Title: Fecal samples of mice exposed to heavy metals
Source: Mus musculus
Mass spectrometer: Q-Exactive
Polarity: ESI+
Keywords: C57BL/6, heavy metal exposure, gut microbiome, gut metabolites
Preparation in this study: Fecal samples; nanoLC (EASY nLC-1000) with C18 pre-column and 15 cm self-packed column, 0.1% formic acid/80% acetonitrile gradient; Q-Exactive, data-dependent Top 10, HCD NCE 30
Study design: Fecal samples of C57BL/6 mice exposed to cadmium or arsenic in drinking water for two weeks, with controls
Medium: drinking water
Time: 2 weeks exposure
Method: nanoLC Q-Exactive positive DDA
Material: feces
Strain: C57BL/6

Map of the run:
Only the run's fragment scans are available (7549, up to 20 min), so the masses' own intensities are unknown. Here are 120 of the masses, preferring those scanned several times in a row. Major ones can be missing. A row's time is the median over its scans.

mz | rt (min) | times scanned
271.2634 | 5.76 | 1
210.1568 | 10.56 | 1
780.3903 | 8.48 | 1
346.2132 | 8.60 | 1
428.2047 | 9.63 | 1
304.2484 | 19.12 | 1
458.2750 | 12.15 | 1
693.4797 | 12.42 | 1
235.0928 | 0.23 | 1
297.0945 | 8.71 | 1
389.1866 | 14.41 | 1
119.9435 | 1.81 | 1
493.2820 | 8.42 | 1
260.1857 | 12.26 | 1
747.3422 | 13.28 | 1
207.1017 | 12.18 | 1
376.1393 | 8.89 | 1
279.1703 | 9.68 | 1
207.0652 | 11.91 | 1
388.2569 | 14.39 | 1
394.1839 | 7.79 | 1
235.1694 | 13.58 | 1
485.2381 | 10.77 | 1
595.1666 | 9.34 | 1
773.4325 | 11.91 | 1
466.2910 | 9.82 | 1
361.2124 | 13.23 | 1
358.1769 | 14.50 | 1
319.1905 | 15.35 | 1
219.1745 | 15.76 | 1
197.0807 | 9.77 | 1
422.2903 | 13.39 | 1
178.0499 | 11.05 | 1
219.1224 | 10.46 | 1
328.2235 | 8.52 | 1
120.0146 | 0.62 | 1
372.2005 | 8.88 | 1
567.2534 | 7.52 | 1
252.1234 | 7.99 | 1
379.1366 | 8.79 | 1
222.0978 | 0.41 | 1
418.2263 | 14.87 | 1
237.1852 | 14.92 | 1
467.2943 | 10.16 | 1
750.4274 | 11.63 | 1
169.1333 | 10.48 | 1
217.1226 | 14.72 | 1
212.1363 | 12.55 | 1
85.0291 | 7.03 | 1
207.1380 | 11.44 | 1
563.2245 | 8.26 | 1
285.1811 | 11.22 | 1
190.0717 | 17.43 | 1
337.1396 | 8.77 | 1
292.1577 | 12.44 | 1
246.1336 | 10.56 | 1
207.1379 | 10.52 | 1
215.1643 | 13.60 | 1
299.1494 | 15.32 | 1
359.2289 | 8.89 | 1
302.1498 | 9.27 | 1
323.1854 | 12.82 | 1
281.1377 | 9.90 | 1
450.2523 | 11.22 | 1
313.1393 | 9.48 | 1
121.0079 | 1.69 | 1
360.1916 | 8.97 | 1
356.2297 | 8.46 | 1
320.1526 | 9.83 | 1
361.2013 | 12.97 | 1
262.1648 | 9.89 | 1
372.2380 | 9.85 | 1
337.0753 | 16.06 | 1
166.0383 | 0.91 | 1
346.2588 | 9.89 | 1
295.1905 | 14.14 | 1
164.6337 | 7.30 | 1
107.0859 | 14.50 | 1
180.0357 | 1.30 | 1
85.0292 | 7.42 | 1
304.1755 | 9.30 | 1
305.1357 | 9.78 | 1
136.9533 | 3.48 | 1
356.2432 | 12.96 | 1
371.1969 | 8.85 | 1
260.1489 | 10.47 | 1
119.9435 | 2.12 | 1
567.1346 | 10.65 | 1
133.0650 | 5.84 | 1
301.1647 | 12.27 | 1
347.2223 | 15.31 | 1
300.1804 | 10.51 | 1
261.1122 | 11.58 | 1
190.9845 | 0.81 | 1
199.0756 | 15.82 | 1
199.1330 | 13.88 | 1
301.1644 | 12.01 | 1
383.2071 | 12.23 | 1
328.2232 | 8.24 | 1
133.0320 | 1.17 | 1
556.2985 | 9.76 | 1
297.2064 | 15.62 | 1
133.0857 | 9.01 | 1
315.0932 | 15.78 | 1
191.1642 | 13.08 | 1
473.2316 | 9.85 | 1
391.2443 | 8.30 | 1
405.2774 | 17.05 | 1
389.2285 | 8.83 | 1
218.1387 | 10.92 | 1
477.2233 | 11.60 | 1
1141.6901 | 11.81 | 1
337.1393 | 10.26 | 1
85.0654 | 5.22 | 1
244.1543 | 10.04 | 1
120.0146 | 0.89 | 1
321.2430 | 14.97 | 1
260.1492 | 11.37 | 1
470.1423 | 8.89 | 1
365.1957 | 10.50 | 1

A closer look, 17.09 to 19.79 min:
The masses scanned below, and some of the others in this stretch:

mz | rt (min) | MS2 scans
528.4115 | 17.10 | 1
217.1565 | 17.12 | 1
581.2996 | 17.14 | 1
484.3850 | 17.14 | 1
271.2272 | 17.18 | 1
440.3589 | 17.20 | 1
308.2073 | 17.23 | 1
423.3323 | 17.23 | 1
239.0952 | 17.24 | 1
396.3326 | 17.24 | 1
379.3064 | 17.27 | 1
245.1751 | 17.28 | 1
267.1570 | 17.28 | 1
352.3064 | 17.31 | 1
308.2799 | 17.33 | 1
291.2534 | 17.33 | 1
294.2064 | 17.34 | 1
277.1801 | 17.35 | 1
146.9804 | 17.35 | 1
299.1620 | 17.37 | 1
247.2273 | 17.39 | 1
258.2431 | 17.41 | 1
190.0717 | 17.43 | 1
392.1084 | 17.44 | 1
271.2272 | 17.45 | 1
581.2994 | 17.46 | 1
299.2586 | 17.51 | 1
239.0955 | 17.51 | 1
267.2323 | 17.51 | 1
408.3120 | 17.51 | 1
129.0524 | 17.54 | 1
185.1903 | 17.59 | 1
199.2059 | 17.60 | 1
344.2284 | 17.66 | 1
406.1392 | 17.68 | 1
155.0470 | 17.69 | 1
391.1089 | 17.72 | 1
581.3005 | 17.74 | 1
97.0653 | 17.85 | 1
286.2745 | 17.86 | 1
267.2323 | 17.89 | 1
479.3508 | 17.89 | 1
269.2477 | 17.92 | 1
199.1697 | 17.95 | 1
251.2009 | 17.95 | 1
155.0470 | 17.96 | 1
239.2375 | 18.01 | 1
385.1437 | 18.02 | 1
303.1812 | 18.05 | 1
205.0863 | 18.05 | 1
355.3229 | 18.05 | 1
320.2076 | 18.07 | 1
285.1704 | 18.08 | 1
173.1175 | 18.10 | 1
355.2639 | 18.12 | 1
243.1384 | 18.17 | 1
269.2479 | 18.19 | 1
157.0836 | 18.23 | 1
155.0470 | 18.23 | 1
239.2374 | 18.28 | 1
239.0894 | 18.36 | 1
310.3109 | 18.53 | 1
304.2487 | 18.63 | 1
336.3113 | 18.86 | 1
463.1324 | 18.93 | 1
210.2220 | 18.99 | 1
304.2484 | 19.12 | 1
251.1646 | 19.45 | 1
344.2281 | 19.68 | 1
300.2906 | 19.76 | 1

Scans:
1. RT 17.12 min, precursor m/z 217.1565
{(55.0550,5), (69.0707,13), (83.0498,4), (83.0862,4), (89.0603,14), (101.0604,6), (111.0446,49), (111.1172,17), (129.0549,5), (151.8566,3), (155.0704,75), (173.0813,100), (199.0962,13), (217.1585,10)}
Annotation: Composition C13H22NaO+; not identified further. This ion alone may not settle the call. Some main peaks are unassigned, so the spectrum may be mixed.

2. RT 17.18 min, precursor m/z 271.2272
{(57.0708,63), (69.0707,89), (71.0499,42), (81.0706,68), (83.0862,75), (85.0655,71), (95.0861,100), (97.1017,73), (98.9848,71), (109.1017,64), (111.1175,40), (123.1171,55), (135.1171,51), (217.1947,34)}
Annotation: Composition C16H31O3+; not identified further. Class: Fatty Acyls.
Peak formulas, by exact mass:
  135.1171: C10H15+
  123.1171: C9H15+ (loss of C7H16O3)
  111.1175: C8H15+ (loss of C8H16O3)
  109.1017: C8H13+ (loss of C8H18O3)
  97.1017: C7H13+ (loss of C9H18O3)
  95.0861: C7H11+ (loss of C9H20O3)
  85.0655: C5H9O+ (loss of C11H22O2)
  83.0862: C6H11+ (loss of C10H20O3)
  81.0706: C6H9+ (loss of C10H22O3)
  71.0499: C4H7O+
  69.0707: C5H9+
  57.0708: C4H9+

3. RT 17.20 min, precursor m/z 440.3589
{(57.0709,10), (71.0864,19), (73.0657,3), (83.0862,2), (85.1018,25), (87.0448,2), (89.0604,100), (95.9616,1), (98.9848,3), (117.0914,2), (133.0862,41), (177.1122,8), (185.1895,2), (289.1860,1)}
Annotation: Tentatively CCCCCCCCCCOCCOCCOCCOCCOCCOCCO or a related isomer (C22H46O7, [M+NH4]+). Class: Organooxygen compounds.
Peak formulas, by exact mass:
  177.1122: C8H17O4+
  133.0862: C6H13O3+
  89.0604: C4H9O2+
  85.1018: C6H13+
  71.0864: C5H11+
  57.0709: C4H9+

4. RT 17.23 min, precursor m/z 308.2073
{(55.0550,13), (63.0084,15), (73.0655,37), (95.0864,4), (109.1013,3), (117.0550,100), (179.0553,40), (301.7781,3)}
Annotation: Ion C14H30NO6+, likely [M+NH4]+ of C14H26O6; structure open.
Peak formulas, by exact mass:
  179.0553: C6H11O6+ (loss of C8H19N)
  117.0550: C5H9O3+ (loss of C9H21NO3)
  95.0864: C7H11+
  73.0655: C4H9O+
  63.0084: CH3O3+
  55.0550: C4H7+
Ranked candidates for C14H26O6 [M+NH4]+:
  CC(OC(=O)OC(C)(C)C)C(C)OC(=O)OC(C)(C)C (11%)
  CC(C)(C)OC(=O)OCCCCOC(=O)OC(C)(C)C (in silico) (8%)
  butan-2-yl 3-butan-2-yloxycarbonyloxybutan-2-yl carbonate, CCC(C)OC(=O)OC(C)C(C)OC(=O)OC(C)CC (4%)
  not listed (77%)

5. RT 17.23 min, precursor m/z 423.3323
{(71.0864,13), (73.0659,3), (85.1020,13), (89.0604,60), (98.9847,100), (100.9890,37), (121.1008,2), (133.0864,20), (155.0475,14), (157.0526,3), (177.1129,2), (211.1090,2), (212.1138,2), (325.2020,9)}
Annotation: Comes out with scan 3, and together they fit one molecule, C22H46O7, as [M+NH4]+ there and [M+H]+ here. So this ion is probably C22H47O7+.

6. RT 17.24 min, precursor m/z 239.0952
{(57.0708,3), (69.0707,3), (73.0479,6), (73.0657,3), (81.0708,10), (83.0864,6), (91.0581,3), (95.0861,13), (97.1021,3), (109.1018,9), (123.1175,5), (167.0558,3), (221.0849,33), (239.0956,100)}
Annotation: Reads as magnesium adduct ion (MgC11H19O2S+).

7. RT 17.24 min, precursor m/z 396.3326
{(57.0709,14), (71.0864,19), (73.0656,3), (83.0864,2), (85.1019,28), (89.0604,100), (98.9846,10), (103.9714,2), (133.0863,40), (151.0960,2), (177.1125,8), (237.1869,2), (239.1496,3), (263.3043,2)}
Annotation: Tentatively 2-[2-[2-[2-(2-decoxyethoxy)ethoxy]ethoxy]ethoxy]ethanol, CCCCCCCCCCOCCOCCOCCOCCOCCO or a related isomer (C20H42O6, [M+NH4]+). Class: Organooxygen compounds.
Peak formulas, by exact mass:
  177.1125: C8H17O4+
  133.0863: C6H13O3+
  89.0604: C4H9O2+
  85.1019: C6H13+
  71.0864: C5H11+
  57.0709: C4H9+

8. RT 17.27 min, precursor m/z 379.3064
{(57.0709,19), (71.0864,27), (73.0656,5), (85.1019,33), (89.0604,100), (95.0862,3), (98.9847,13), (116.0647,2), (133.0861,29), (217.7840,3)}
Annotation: Comes out with scan 7, and the two masses fit one molecule, C20H42O6, as [M+NH4]+ there and [M+H]+ here. Tentatively 2-[2-[2-[2-(2-decoxyethoxy)ethoxy]ethoxy]ethoxy]ethanol, CCCCCCCCCCOCCOCCOCCOCCOCCO or a related isomer (C20H42O6, [M+H]+). Class: Organooxygen compounds.
Peak formulas, by exact mass:
  133.0861: C6H13O3+
  89.0604: C4H9O2+
  85.1019: C6H13+
  73.0656: C4H9O+
  71.0864: C5H11+
  57.0709: C4H9+

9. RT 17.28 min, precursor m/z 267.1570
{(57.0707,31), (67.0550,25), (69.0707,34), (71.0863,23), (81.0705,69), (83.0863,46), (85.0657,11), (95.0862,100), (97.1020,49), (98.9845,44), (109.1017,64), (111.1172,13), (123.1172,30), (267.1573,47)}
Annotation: Composition C13H24NaO4+; not identified further. This ion alone may not settle the call.
Peak formulas, by exact mass:
  267.1573: precursor
  123.1172: C9H15+ (loss of C4H9NaO4)
  111.1172: C8H15+ (loss of C5H9NaO4)
  109.1017: C8H13+ (loss of C5H11NaO4)
  97.1020: C7H13+ (loss of C6H11NaO4)
  95.0862: C7H11+ (loss of C6H13NaO4)
  85.0657: C5H9O+ (loss of C8H15NaO3)
  83.0863: C6H11+ (loss of C7H13NaO4)
  81.0705: C6H9+ (loss of C7H15NaO4)
  71.0863: C5H11+ (loss of C8H13NaO4)
  69.0707: C5H9+ (loss of C8H15NaO4)
  67.0550: C5H7+
  57.0707: C4H9+

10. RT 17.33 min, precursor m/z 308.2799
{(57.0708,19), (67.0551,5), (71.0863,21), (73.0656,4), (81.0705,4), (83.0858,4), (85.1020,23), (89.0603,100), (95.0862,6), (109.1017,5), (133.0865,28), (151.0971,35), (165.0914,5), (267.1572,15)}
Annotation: Ion C16H38NO4+, likely [M+NH4]+ of C16H34O4; structure open. Class: Organooxygen compounds.
Peak formulas, by exact mass:
  151.0971: C6H15O4+ (loss of C10H23N)
  109.1017: C8H13+
  95.0862: C7H11+
  85.1020: C6H13+
  71.0863: C5H11+
  67.0551: C5H7+
  57.0708: C4H9+
Ranked candidates for C16H34O4 [M+NH4]+:
  2-[2-(2-decoxyethoxy)ethoxy]ethanol, CCCCCCCCCCOCCOCCOCCO (49%)
  2-[2-[2-(8-methylnonoxy)ethoxy]ethoxy]ethanol, CC(C)CCCCCCCOCCOCCOCCO (14%)
  2-[2-[2-(3-methylnonoxy)ethoxy]ethoxy]ethanol, CCCCCCC(C)CCOCCOCCOCCO (6%)
  2-[2-[2-(7-methylnonoxy)ethoxy]ethoxy]ethanol, CCC(C)CCCCCCOCCOCCOCCO (4%)
  not listed (27%)

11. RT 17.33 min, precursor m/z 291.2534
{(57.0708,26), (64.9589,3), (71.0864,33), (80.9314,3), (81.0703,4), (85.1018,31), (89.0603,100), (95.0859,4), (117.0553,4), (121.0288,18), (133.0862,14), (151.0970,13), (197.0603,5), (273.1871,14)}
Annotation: Comes out with scan 10, and the two masses fit one molecule, C16H34O4, as [M+NH4]+ there and [M+H]+ here. [M+H]+ of C16H34O4; probably 2-[2-(2-decoxyethoxy)ethoxy]ethanol, CCCCCCCCCCOCCOCCOCCO or a near isomer. Class: Organooxygen compounds.
Peak formulas, by exact mass:
  151.0970: C6H15O4+ (loss of C10H20)
  117.0553: C5H9O3+
  85.1018: C6H13+
  71.0864: C5H11+
  57.0708: C4H9+

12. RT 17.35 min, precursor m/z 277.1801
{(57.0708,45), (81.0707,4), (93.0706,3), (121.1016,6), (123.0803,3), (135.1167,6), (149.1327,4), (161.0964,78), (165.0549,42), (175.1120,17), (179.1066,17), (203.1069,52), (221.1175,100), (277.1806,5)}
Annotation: Composition C17H25O3+; not identified further.
Peak formulas, by exact mass:
  277.1806: precursor
  221.1175: C13H17O3+ (loss of C4H8)
  203.1069: C13H15O2+ (loss of C4H10O)
  179.1066: C11H15O2+ (loss of C6H10O)
  175.1120: C12H15O+ (loss of C5H10O2)
  165.0549: C9H9O3+ (loss of C8H16)
  161.0964: C11H13O+ (loss of C6H12O2)
  149.1327: C11H17+ (loss of C6H8O3)
  135.1167: C10H15+ (loss of C7H10O3)
  121.1016: C9H13+ (loss of C8H12O3)
  81.0707: C6H9+ (loss of C11H16O3)
  57.0708: C4H9+
Ranked candidates for C17H24O3 [M+H]+:
  CC(C)(C)C1=CC(=CC(=O)CO)C=C(C(C)(C)C)C1=O (10%)
  not listed (90%)

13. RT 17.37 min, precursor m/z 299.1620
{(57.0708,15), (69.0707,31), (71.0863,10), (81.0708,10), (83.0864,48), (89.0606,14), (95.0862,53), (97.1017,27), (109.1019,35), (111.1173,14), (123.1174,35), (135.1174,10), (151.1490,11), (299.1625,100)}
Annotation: Ion C17H24NaO3+, likely [M+Na]+ of C17H24O3; structure open.
Peak formulas, by exact mass:
  299.1625: precursor
  151.1490: C11H19+ (loss of C6H5NaO3)
  135.1174: C10H15+ (loss of C7H9NaO3)
  123.1174: C9H15+ (loss of C8H9NaO3)
  111.1173: C8H15+ (loss of C9H9NaO3)
  109.1019: C8H13+ (loss of C9H11NaO3)
  97.1017: C7H13+
  95.0862: C7H11+
  83.0864: C6H11+
  81.0708: C6H9+
  71.0863: C5H11+
  69.0707: C5H9+
  57.0708: C4H9+

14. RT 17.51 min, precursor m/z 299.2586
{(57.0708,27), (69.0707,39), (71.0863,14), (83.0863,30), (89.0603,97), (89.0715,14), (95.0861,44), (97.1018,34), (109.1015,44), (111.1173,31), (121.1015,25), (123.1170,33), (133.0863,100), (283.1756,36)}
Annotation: Ion C18H35O3+, likely [M+H]+ of C18H34O3; structure open.
Peak formulas, by exact mass:
  123.1170: C9H15+ (loss of C9H20O3)
  121.1015: C9H13+
  111.1173: C8H15+ (loss of C10H20O3)
  109.1015: C8H13+ (loss of C10H22O3)
  97.1018: C7H13+
  95.0861: C7H11+
  83.0863: C6H11+
  71.0863: C5H11+
  69.0707: C5H9+
  57.0708: C4H9+

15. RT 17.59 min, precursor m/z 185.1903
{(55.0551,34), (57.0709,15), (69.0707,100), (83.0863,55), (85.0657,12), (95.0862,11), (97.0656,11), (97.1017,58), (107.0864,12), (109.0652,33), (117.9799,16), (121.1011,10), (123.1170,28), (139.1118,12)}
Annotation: Ion C12H25O+, likely [M+H]+ of C12H24O; structure open.
Peak formulas, by exact mass:
  123.1170: C9H15+
  97.1017: C7H13+ (loss of C5H12O)
  95.0862: C7H11+
  85.0657: C5H9O+ (loss of C7H16)
  83.0863: C6H11+ (loss of C6H14O)
  69.0707: C5H9+ (loss of C7H16O)
  57.0709: C4H9+ (loss of C8H16O)
  55.0551: C4H7+ (loss of C8H18O)

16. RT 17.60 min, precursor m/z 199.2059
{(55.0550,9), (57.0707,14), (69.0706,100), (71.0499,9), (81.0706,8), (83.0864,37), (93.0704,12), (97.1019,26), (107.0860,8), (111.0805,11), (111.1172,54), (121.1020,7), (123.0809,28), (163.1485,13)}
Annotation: Ion C13H27O+, likely [M+H]+ of C13H26O; structure open.
Peak formulas, by exact mass:
  111.1172: C8H15+ (loss of C5H12O)
  97.1019: C7H13+ (loss of C6H14O)
  83.0864: C6H11+ (loss of C7H16O)
  81.0706: C6H9+
  71.0499: C4H7O+ (loss of C9H20)
  69.0706: C5H9+ (loss of C8H18O)
  57.0707: C4H9+ (loss of C9H18O)
  55.0550: C4H7+ (loss of C9H20O)

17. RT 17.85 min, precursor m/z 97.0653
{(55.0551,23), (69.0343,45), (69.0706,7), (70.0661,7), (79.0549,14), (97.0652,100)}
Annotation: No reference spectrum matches. No confident formula. Mass differences fit H2O to 79.0549, CO to 69.0706, C2H4 to 69.0343, C2H2O to 55.0551. Fragments with one fitting formula: 79.0549 C6H7+, 69.0706 C5H9+, 69.0343 C4H5O+, 55.0551 C4H7+.

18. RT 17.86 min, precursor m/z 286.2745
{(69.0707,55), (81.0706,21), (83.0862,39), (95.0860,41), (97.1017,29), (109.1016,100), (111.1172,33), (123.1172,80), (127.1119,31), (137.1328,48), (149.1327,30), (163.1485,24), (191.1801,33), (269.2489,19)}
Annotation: Ion C17H36NO2+, likely [M+NH4]+ of C17H32O2; structure open.
Peak formulas, by exact mass:
  269.2489: C17H33O2+ (loss of NH3)
  191.1801: C14H23+
  149.1327: C11H17+
  137.1328: C10H17+
  127.1119: C8H15O+ (loss of C9H21NO)
  123.1172: C9H15+
  111.1172: C8H15+ (loss of C9H21NO2)
  109.1016: C8H13+
  97.1017: C7H13+ (loss of C10H23NO2)
  95.0860: C7H11+
  83.0862: C6H11+
  81.0706: C6H9+
  69.0707: C5H9+

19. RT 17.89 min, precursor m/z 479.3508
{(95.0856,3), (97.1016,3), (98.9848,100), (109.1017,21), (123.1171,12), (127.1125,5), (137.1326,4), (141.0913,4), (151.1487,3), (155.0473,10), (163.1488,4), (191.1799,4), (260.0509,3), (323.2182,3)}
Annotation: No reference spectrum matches. Formula candidates: C25H52O6P+, score 0.51. The first would be C25H51O6P as [M+H]+. Under C25H52O6P+: fragments: 163.1488 C12H19+, 155.0473 C4H12O4P+, 137.1326 C10H17+, 127.1125 C8H15O+, 123.1171 C9H15+, 109.1017 C8H13+, 98.9848 H4O4P+.

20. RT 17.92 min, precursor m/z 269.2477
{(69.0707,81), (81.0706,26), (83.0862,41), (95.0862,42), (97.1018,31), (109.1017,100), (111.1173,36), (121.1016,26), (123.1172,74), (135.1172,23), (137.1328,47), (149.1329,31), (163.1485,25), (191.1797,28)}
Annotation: Appears at about the same time as scan 18, and together they fit one molecule, C17H32O2, as [M+NH4]+ there and [M+H]+ here. The ion is then C17H33O2+.
Peak formulas, by exact mass:
  191.1797: C14H23+
  137.1328: C10H17+ (loss of C7H16O2)
  135.1172: C10H15+
  123.1172: C9H15+ (loss of C8H18O2)
  121.1016: C9H13+
  111.1173: C8H15+ (loss of C9H18O2)
  109.1017: C8H13+ (loss of C9H20O2)
  97.1018: C7H13+ (loss of C10H20O2)
  95.0862: C7H11+ (loss of C10H22O2)
  83.0862: C6H11+ (loss of C11H22O2)
  81.0706: C6H9+ (loss of C11H24O2)
  69.0707: C5H9+

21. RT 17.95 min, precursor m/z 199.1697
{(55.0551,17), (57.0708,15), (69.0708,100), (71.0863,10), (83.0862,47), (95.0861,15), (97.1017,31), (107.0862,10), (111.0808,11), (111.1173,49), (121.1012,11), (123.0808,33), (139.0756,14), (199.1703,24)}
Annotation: Ion C12H23O2+, likely [M+H]+ of C12H22O2; structure open.
Peak formulas, by exact mass:
  199.1703: precursor
  121.1012: C9H13+
  111.1173: C8H15+ (loss of C4H8O2)
  111.0808: C7H11O+ (loss of C5H12O)
  107.0862: C8H11+
  97.1017: C7H13+ (loss of C5H10O2)
  95.0861: C7H11+ (loss of C5H12O2)
  83.0862: C6H11+ (loss of C6H12O2)
  71.0863: C5H11+ (loss of C7H12O2)
  69.0708: C5H9+ (loss of C7H14O2)
  57.0708: C4H9+ (loss of C8H14O2)
  55.0551: C4H7+ (loss of C8H16O2)

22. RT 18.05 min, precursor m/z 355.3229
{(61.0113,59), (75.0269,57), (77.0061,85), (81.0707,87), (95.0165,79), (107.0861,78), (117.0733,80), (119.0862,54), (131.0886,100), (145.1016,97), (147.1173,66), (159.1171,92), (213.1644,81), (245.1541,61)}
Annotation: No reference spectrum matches. No confident formula. Fragments with one fitting formula: 147.1173 C11H15+, 145.1016 C11H13+, 119.0862 C9H11+, 107.0861 C8H11+, 81.0707 C6H9+.

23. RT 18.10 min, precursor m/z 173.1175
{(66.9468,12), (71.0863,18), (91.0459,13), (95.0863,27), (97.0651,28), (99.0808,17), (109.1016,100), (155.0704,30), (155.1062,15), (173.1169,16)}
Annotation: Ion C9H17O3+, likely [M+H]+ of C9H16O3; structure open.
Peak formulas, by exact mass:
  173.1169: precursor
  109.1016: C8H13+ (loss of CH2O2 + H2O)
  99.0808: C6H11O+ (loss of C3H6O2)
  97.0651: C6H9O+ (loss of C3H8O2)
  95.0863: C7H11+ (loss of C2H6O3)
  71.0863: C5H11+ (loss of C4H6O3)

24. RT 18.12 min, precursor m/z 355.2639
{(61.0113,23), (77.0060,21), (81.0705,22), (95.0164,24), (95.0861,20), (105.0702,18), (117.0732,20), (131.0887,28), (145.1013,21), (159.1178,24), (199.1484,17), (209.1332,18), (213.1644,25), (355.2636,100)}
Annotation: Ion C24H35O2+, likely [M+H-2H2O]+ of C24H38O4; structure open.
Peak formulas, by exact mass:
  355.2636: precursor
  213.1644: C16H21+ (loss of C8H14O2)
  209.1332: C16H17+ (loss of C8H18O2)
  199.1484: C15H19+ (loss of C9H16O2)
  159.1178: C12H15+ (loss of C12H20O2)
  145.1013: C11H13+
  105.0702: C8H9+
  95.0861: C7H11+
  81.0705: C6H9+
Ranked candidates for C24H38O4 [M+H-2H2O]+:
  3a,7k-chenodeoxy-cholic-acid, CC(CCC(=O)O)C1CCC2C3C(=O)CC4CC(O)CCC4(C)C3CCC12C (5%)
  3alpha,12beta-Dihydroxy-5beta-chol-6-en-24-oic Acid, CC(CCC(=O)O)C1CCC2C3C=CC4CC(O)CCC4(C)C3CC(O)C12C (4%)
  7alpha,12alpha-Dihydroxy-5beta-chol-2-en-24-oic Acid, CC(CCC(=O)O)C1CCC2C3C(O)CC4CC=CCC4(C)C3CC(O)C12C (4%)
  CC(CCC(=O)O)C1CCC2C3CC(=O)C4CC(O)CCC4(C)C3CCC12C (3%)
  not listed (84%)

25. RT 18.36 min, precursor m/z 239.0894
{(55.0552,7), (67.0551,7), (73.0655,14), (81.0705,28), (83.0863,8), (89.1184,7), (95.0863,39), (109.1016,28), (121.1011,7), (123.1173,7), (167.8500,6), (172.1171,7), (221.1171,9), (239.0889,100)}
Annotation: Ion C10H16NaO5+, likely [M+Na]+ of C10H16O5; structure open.
Peak formulas, by exact mass:
  239.0889: precursor
  121.1011: C9H13+ (loss of CH3NaO5)
  109.1016: C8H13+ (loss of C2H3NaO5)
  95.0863: C7H11+ (loss of C3H5NaO5)
  83.0863: C6H11+ (loss of C4H5NaO5)
  81.0705: C6H9+ (loss of C4H7NaO5)
  73.0655: C4H9O+ (loss of C6H7NaO4)
  67.0551: C5H7+ (loss of C5H9NaO5)
  55.0552: C4H7+ (loss of C6H9NaO5)

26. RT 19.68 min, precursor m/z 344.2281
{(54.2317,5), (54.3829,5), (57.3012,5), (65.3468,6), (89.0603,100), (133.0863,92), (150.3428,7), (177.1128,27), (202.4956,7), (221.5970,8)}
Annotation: [M+NH4]+ of C14H30O8: heptaethylene glycol, OCCOCCOCCOCCOCCOCCOCCO. Class: Organooxygen compounds.
Peak formulas, by exact mass:
  177.1128: C8H17O4+ from *CCOCCOCCOCCO
  133.0863: C6H13O3+ from *CCOCCOCCO
  89.0603: C4H9O2+ from *CCOCCO
Ranked candidates for C14H30O8 [M+NH4]+:
  heptaethylene glycol, OCCOCCOCCOCCOCCOCCOCCO (94%)
  not listed (6%)

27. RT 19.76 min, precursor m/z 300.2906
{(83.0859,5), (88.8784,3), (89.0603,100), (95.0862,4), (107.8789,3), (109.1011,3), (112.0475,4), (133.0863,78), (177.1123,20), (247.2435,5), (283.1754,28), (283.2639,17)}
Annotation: Composition C18H38NO2+; not identified further. Some main peaks are unassigned, so the spectrum may be mixed.

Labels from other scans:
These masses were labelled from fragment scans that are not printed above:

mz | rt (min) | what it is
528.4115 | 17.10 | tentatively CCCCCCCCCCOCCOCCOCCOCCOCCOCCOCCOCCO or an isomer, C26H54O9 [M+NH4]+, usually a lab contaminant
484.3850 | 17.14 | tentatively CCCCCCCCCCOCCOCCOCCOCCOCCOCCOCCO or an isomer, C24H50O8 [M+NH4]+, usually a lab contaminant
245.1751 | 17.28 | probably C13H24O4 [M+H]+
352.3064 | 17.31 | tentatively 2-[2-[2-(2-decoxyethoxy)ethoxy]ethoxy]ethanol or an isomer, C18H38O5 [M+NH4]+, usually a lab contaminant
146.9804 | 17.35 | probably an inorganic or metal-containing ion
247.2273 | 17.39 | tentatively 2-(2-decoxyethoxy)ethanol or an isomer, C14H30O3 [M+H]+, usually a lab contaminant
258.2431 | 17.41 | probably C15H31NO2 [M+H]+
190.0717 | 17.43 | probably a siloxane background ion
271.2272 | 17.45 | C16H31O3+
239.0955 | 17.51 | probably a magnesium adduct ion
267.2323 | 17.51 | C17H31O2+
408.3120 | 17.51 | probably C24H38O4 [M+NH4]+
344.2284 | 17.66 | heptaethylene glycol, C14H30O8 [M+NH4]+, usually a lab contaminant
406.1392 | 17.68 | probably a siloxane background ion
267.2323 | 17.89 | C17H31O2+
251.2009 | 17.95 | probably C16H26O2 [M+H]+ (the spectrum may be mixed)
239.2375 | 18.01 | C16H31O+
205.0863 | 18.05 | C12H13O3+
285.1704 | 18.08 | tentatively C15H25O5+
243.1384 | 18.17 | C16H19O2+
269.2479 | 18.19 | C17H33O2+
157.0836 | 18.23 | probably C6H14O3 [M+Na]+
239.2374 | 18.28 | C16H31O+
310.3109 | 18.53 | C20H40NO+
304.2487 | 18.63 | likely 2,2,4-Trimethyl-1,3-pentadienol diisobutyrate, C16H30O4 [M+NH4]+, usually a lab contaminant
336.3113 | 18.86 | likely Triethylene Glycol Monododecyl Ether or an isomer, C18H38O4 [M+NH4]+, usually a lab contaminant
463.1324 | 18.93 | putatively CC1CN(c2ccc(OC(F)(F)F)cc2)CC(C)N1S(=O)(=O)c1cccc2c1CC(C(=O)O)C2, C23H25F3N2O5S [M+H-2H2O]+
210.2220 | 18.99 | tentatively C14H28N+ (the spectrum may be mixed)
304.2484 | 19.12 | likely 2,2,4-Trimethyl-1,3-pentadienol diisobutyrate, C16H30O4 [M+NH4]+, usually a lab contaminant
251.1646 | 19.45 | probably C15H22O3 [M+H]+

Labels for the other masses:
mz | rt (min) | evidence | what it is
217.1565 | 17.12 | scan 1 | probably C13H22NaO+ (the spectrum may be mixed)
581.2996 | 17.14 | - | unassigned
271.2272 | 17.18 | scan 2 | C16H31O3+
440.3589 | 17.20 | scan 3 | tentatively CCCCCCCCCCOCCOCCOCCOCCOCCOCCO or an isomer, C22H46O7 [M+NH4]+, usually a lab contaminant
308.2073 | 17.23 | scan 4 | probably C14H26O6 [M+NH4]+
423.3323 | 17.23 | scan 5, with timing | probably [M+H]+ of the molecule that gives 440.3589 (tentatively CCCCCCCCCCOCCOCCOCCOCCOCCOCCO or an isomer), usually a lab contaminant
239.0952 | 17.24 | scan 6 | probably a magnesium adduct ion
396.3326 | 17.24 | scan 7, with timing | probably [M+NH4]+ of the molecule that gives 379.3064 (C20H42O6), usually a lab contaminant
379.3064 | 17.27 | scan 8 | tentatively 2-[2-[2-[2-(2-decoxyethoxy)ethoxy]ethoxy]ethoxy]ethanol or an isomer, C20H42O6 [M+H]+, usually a lab contaminant
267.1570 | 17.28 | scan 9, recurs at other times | probably C13H24NaO4+ (perhaps background, or a peak's tail)
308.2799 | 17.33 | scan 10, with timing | probably [M+NH4]+ of the molecule that gives 291.2534 (likely 2-[2-(2-decoxyethoxy)ethoxy]ethanol or an isomer), usually a lab contaminant
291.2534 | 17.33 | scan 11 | likely 2-[2-(2-decoxyethoxy)ethoxy]ethanol or an isomer, C16H34O4 [M+H]+, usually a lab contaminant
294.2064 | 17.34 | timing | probably [M+NH4]+ of the molecule that gives 299.1620 (C17H24O3)
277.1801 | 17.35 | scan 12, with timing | probably [M+H]+ of the molecule that gives 299.1620 (C17H24O3)
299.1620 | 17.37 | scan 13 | probably C17H24O3 [M+Na]+
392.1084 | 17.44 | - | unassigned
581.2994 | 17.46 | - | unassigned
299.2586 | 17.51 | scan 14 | probably C18H34O3 [M+H]+
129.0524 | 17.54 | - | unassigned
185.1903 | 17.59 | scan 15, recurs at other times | probably C12H24O [M+H]+ (perhaps background, or a peak's tail)
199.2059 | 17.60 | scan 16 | probably C13H26O [M+H]+
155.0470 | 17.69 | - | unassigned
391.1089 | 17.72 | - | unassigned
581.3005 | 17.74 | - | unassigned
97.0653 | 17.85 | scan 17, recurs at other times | unassigned (perhaps background, or a peak's tail)
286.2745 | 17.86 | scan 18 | probably C17H32O2 [M+NH4]+
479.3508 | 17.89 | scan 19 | unassigned
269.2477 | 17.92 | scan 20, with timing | probably [M+H]+ of the molecule that gives 286.2745 (C17H32O2)
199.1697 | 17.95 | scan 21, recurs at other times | probably C12H22O2 [M+H]+ (perhaps background, or a peak's tail)
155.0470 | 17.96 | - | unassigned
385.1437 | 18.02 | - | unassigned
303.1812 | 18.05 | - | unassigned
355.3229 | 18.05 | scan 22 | unassigned
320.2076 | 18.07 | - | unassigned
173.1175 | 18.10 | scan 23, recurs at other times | probably C9H16O3 [M+H]+ (perhaps background, or a peak's tail)
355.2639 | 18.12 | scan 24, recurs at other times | probably C24H38O4 [M+H-2H2O]+ (perhaps background, or a peak's tail)
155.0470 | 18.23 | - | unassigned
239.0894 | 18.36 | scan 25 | probably C10H16O5 [M+Na]+
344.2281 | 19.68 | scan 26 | heptaethylene glycol, C14H30O8 [M+NH4]+, usually a lab contaminant
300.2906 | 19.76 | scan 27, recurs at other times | probably C18H38NO2+ (the spectrum may be mixed) (perhaps background, or a peak's tail)

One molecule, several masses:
- At 17.20 min, 2 masses probably come from one molecule, tentatively CCCCCCCCCCOCCOCCOCCOCCOCCOCCO or an isomer (C22H46O7), usually a lab contaminant: 440.3589 [M+NH4]+ and 423.3323 [M+H]+.
- At 17.27 min, 2 masses probably come from one molecule, tentatively 2-[2-[2-[2-(2-decoxyethoxy)ethoxy]ethoxy]ethoxy]ethanol or an isomer (C20H42O6), usually a lab contaminant: 379.3064 [M+H]+ and 396.3326 [M+NH4]+.
- At 17.33 min, 2 masses probably come from one molecule, likely 2-[2-(2-decoxyethoxy)ethoxy]ethanol or an isomer (C16H34O4), usually a lab contaminant: 291.2534 [M+H]+ and 308.2799 [M+NH4]+.
- At 17.37 min, 3 masses probably come from one molecule, C17H24O3: 299.1620 [M+Na]+, 277.1801 [M+H]+ and 294.2064 [M+NH4]+.
- At 17.86 min, 2 masses probably come from one molecule, C17H32O2: 286.2745 [M+NH4]+ and 269.2477 [M+H]+.